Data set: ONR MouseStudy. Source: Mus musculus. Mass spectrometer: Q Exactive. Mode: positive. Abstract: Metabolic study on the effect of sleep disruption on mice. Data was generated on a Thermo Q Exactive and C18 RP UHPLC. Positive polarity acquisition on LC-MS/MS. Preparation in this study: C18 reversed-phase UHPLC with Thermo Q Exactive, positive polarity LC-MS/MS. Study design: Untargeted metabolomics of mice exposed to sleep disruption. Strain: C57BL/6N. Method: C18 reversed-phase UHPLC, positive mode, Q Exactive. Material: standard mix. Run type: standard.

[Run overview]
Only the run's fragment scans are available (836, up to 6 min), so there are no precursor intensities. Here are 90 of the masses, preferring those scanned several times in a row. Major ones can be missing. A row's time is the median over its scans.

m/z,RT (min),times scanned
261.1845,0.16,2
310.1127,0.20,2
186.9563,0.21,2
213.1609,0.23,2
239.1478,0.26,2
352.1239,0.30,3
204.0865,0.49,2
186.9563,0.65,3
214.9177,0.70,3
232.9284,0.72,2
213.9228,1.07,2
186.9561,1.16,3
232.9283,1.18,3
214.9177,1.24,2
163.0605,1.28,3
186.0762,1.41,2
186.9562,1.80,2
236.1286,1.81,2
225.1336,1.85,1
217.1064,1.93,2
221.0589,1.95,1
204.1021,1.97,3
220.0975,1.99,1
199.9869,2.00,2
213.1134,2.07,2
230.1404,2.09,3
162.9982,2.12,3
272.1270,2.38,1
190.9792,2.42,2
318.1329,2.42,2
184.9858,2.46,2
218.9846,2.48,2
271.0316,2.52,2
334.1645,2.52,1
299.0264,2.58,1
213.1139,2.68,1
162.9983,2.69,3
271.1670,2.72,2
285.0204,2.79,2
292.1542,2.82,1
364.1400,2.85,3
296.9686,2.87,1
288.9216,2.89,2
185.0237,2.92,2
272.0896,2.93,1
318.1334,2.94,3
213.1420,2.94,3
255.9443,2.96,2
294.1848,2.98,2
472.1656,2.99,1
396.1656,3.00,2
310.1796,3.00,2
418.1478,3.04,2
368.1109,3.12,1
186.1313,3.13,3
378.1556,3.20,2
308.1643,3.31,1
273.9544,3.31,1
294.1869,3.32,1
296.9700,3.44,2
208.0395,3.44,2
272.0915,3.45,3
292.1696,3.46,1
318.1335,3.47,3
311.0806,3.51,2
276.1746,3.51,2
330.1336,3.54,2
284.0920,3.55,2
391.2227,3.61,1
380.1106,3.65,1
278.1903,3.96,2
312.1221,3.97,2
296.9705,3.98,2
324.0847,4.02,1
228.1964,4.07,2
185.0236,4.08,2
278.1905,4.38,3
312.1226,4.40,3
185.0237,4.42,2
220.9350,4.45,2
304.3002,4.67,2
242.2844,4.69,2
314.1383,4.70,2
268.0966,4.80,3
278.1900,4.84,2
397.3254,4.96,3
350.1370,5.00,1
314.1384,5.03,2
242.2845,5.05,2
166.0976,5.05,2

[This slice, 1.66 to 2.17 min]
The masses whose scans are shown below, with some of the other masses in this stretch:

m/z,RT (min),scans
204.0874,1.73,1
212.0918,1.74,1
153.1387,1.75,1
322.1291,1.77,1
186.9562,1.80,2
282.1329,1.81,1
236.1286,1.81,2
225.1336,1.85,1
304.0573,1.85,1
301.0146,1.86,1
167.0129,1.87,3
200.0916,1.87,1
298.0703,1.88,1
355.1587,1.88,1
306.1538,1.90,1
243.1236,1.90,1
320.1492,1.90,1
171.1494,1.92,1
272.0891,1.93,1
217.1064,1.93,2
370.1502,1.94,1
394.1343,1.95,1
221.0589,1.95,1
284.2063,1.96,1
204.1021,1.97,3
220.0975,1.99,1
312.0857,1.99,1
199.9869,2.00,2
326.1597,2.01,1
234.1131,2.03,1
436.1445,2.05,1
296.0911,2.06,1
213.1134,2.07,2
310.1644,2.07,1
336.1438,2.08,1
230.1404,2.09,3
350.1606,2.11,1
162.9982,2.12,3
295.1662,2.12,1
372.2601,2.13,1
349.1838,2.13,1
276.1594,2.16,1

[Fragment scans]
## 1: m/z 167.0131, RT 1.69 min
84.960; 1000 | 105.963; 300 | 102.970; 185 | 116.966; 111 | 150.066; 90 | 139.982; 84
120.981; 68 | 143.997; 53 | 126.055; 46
Reads as inorganic or metal-containing ion.

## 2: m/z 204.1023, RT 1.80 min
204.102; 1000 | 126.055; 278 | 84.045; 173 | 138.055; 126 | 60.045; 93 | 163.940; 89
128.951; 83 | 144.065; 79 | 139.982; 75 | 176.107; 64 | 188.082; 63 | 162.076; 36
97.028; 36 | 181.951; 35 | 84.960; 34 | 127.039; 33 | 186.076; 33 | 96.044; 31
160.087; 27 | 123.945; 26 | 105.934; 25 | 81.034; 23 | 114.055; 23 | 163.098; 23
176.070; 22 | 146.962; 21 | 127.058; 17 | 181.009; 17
Best ion formula, uncertain: C12H14NO2+. A better scan would help confirm this.
Assigned peaks: 60.045 C2H6NO+; 81.034 C5H5O+; 84.045 C4H6NO+; 96.044 C5H6NO+; 97.028 C5H5O2+; 114.055 C5H8NO2+; 126.055 C6H8NO2+; 138.055 C7H8NO2+; 176.070 C10H10NO2+; 176.107 C11H14NO+; 204.102 C12H14NO2+ precursor

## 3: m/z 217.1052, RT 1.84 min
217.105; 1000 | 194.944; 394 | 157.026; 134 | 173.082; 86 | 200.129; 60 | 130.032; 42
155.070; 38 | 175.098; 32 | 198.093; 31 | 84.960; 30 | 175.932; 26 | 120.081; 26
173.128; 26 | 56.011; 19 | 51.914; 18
Best ion formula, uncertain: C9H14N4NaO+. This spectrum alone may not be enough to confirm it.

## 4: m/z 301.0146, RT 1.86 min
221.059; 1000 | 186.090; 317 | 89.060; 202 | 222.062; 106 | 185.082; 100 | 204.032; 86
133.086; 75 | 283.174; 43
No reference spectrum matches. No formula scored well. Losses from the precursor: SO3 to 221.059. Small ions: 89.060 C4H9O2+. Possible markers: 89.060 (polyethylene glycol unit).

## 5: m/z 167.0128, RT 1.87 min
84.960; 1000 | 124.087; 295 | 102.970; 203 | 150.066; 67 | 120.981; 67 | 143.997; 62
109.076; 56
Reads as inorganic or metal-containing ion.

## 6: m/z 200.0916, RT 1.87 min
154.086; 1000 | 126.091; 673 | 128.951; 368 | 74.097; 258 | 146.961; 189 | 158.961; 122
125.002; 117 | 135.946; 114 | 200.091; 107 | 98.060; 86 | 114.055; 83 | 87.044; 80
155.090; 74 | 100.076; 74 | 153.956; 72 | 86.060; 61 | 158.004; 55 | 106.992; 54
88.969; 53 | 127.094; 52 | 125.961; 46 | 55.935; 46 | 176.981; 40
C9H14NO4+; most likely C9H13NO4 as [M+H]+. No structure assigned.
Assigned peaks: 86.060 C4H8NO+; 87.044 C4H7O2+; 98.060 C5H8NO+; 100.076 C5H10NO+; 114.055 C5H8NO2+; 126.091 C7H12NO+; 154.086 C8H12NO2+; 200.091 C9H14NO4+ precursor
Ranked candidates for C9H13NO4 [M+H]+: 12% 4-(2,6-dioxopiperidin-1-yl)butanoic acid, O=C(O)CCCN1C(=O)CCCC1=O; 88% other

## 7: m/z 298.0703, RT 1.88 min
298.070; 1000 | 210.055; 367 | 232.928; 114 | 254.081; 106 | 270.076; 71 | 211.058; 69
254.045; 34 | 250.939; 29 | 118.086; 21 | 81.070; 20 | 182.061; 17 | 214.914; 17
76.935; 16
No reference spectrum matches. No formula scored well. Losses from the precursor: CO to 270.076, CO2 to 254.081. Small ions: 118.086 C5H12NO2+, 81.070 C6H9+.

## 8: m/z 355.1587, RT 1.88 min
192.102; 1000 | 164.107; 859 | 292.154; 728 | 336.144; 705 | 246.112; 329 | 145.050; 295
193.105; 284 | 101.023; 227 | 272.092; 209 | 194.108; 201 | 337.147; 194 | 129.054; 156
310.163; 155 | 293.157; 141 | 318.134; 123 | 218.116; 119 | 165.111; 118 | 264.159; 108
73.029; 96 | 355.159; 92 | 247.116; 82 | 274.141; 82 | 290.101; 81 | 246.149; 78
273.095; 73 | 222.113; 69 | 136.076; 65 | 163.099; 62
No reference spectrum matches. No formula scored well. Small ions: 101.023 C4H5O3+, 73.029 C3H5O2+.

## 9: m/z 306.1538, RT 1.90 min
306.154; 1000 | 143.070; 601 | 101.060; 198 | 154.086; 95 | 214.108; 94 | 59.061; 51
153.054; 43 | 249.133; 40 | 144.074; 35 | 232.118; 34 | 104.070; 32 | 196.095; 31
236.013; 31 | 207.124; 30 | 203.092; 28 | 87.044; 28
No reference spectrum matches. Candidate ion formulas, none certain: C13H24NO7+ 0.62. If C13H24NO7+: assigned product ions: 249.133 C11H21O6+, 232.118 C10H18NO5+, 214.108 C10H16NO4+, 207.124 C9H19O5+, 203.092 C9H15O5+, 154.086 C8H12NO2+, 153.054 C8H9O3+, 143.070 C7H11O3+, 101.060 C5H9O2+, 87.044 C4H7O2+.

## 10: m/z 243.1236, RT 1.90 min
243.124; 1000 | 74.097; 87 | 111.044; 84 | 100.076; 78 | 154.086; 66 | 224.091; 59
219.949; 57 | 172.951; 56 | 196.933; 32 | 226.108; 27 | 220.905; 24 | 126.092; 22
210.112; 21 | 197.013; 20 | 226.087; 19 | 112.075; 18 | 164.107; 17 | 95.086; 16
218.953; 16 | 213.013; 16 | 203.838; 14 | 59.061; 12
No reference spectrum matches. No formula scored well. Small ions: 164.107 C10H14NO+, 95.086 C7H11+, 74.097 C4H12N+, 59.061 C2H7N2+.

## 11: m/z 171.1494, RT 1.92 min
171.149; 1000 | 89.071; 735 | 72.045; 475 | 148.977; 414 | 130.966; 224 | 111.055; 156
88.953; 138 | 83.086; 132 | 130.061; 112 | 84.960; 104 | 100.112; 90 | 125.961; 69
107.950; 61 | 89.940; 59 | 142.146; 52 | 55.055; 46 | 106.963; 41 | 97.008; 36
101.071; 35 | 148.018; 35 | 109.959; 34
Tentatively 3-Cyclohexyl-1,1-dimethylurea, CN(C)C(=O)NC1CCCCC1 (C9H18N2O, [M+H]+).
Assigned peaks: 55.055 C4H7+; 72.045 C3H6NO+; 83.086 C6H11+; 89.071 C3H9N2O+; 100.112 C6H14N+; 101.071 C4H9N2O+; 171.149 C9H19N2O+ precursor
Ranked candidates for C9H18N2O [M+H]+: 57% 3-Cyclohexyl-1,1-dimethylurea, CN(C)C(=O)NC1CCCCC1; 43% other

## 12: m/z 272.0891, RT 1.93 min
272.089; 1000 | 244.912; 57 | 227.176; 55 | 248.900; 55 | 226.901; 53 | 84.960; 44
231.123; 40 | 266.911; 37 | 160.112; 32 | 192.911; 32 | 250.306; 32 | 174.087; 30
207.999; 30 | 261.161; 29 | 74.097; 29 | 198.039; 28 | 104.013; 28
Best ion formula, uncertain: C13H15NNaO4+. This ion alone may not settle the call.

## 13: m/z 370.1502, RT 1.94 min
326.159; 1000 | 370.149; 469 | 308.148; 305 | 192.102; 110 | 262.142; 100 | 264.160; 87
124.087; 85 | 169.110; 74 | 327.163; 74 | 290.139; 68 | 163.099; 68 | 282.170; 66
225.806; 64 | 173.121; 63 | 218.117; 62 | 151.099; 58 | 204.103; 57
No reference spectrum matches. Candidate ion formulas, none certain: C17H24NO8+ 0.60. If C17H24NO8+: fragment formulas: 326.159 C16H24NO6+, 308.148 C16H22NO5+, 290.139 C16H20NO4+, 282.170 C15H24NO4+, 264.160 C15H22NO3+, 262.142 C15H20NO3+, 218.117 C13H16NO2+, 204.103 C12H14NO2+, 192.102 C11H14NO2+. Losses from the precursor: CO2 to 326.159.

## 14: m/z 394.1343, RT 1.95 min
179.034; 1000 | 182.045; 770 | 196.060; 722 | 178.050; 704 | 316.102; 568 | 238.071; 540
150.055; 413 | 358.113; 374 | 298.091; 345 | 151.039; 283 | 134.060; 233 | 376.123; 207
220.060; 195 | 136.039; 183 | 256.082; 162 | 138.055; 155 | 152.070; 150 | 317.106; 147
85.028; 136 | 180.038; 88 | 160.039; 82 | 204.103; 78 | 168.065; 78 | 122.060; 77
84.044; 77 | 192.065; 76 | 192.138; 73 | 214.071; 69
C15H24NO11+; most likely C15H23NO11 as [M+H]+. No structure assigned.
Assigned peaks: 84.044 C4H6NO+; 85.028 C4H5O2+; 122.060 C7H8NO+; 134.060 C8H8NO+; 136.039 C7H6NO2+; 138.055 C7H8NO2+; 150.055 C8H8NO2+; 151.039 C8H7O3+; 152.070 C8H10NO2+; 160.039 C9H6NO2+; 168.065 C8H10NO3+; 178.050 C9H8NO3+; 179.034 C9H7O4+; 182.045 C8H8NO4+; 192.065 C10H10NO3+; 192.138 C12H18NO+; 196.060 C9H10NO4+; 204.103 C12H14NO2+; 214.071 C9H12NO5+; 256.082 C11H14NO6+; 298.091 C13H16NO7+; 316.102 C13H18NO8+; 358.113 C15H20NO9+; 376.123 C15H22NO10+
Ranked candidates for C15H23NO11 [M+H]+: 24% CC(=O)NC1C(O)CC(O)(C(=O)O)OC1C(OC(C)=O)C(O)COC(C)=O; 7% CC(=O)NC1C(O)CC(O)(C(=O)O)OC1C(O)C(COC(C)=O)OC(C)=O; 4% CC(=O)NC(C(O)CC(=O)C(=O)O)C(O)C(OC(C)=O)C(O)COC(C)=O; 65% other

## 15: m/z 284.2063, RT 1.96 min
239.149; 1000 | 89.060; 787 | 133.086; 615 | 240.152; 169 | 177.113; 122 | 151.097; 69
C12H30NO6+; most likely C12H26O6 as [M+NH4]+. No structure assigned. Class: Organooxygen compounds.
Assigned peaks: 89.060 C4H9O2+; 133.086 C6H13O3+; 151.097 C6H15O4+; 239.149 C10H23O6+
Ranked candidates for C12H26O6 [M+NH4]+: 34% 3,6,9,12,15-Pentaoxaheptadecan-1-ol, CCOCCOCCOCCOCCOCCO; 66% other

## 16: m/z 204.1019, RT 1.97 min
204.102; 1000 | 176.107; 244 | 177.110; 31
Best ion formula, uncertain: C12H14NO2+.
Assigned peaks: 176.107 C11H14NO+; 204.102 C12H14NO2+ precursor

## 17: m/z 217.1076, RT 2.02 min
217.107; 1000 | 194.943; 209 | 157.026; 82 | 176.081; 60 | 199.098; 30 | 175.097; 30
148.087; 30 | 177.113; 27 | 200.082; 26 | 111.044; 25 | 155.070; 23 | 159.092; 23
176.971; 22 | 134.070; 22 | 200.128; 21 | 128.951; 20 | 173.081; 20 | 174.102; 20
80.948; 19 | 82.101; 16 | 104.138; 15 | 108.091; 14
Best ion formula, uncertain: C10H17O5+. This spectrum alone may not be enough to confirm it.

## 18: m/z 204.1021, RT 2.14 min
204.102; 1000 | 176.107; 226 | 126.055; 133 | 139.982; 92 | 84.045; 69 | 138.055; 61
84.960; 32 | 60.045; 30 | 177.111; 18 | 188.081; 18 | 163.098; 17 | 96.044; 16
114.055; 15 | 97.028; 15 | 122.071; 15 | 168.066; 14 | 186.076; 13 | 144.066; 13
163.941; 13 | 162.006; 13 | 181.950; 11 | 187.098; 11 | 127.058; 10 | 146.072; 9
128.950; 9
Best ion formula, uncertain: C12H14NO2+. A better scan would help confirm this.
Assigned peaks: 60.045 C2H6NO+; 84.045 C4H6NO+; 96.044 C5H6NO+; 97.028 C5H5O2+; 114.055 C5H8NO2+; 126.055 C6H8NO2+; 138.055 C7H8NO2+; 176.107 C11H14NO+; 204.102 C12H14NO2+ precursor

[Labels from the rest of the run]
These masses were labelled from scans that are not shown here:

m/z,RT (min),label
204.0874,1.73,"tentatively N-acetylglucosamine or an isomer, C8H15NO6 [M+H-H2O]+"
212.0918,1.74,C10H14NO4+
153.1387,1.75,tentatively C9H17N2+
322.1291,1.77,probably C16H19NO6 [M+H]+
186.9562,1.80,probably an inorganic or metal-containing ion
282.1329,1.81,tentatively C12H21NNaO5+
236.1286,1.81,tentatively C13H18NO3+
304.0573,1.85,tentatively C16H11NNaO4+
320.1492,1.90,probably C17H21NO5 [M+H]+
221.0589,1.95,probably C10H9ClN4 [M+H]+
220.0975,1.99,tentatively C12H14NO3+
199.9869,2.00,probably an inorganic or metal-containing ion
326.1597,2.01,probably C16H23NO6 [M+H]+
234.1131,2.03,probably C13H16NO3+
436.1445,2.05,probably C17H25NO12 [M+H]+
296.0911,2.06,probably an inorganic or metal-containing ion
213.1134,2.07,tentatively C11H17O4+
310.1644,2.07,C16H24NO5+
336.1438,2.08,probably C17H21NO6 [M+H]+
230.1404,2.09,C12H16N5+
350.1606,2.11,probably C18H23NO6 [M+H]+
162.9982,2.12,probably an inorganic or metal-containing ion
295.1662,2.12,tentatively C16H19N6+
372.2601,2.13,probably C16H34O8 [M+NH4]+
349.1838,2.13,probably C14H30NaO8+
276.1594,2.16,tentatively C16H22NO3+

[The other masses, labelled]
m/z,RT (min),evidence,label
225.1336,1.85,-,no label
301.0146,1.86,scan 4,no label
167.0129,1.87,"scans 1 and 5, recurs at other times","probably an inorganic or metal-containing ion (perhaps background, or a peak's tail)"
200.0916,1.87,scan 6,probably C9H13NO4 [M+H]+
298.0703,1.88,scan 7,no label
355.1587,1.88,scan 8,no label
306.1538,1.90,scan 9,no label
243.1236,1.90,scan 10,no label
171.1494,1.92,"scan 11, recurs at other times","tentatively 3-Cyclohexyl-1,1-dimethylurea, C9H18N2O [M+H]+ (perhaps background, or a peak's tail)"
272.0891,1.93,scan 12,tentatively C13H15NNaO4+
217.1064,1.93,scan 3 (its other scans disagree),tentatively C9H14N4NaO+
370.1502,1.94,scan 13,no label
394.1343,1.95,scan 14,probably C15H23NO11 [M+H]+
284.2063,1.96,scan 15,probably C12H26O6 [M+NH4]+
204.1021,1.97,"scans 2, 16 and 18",tentatively C12H14NO2+
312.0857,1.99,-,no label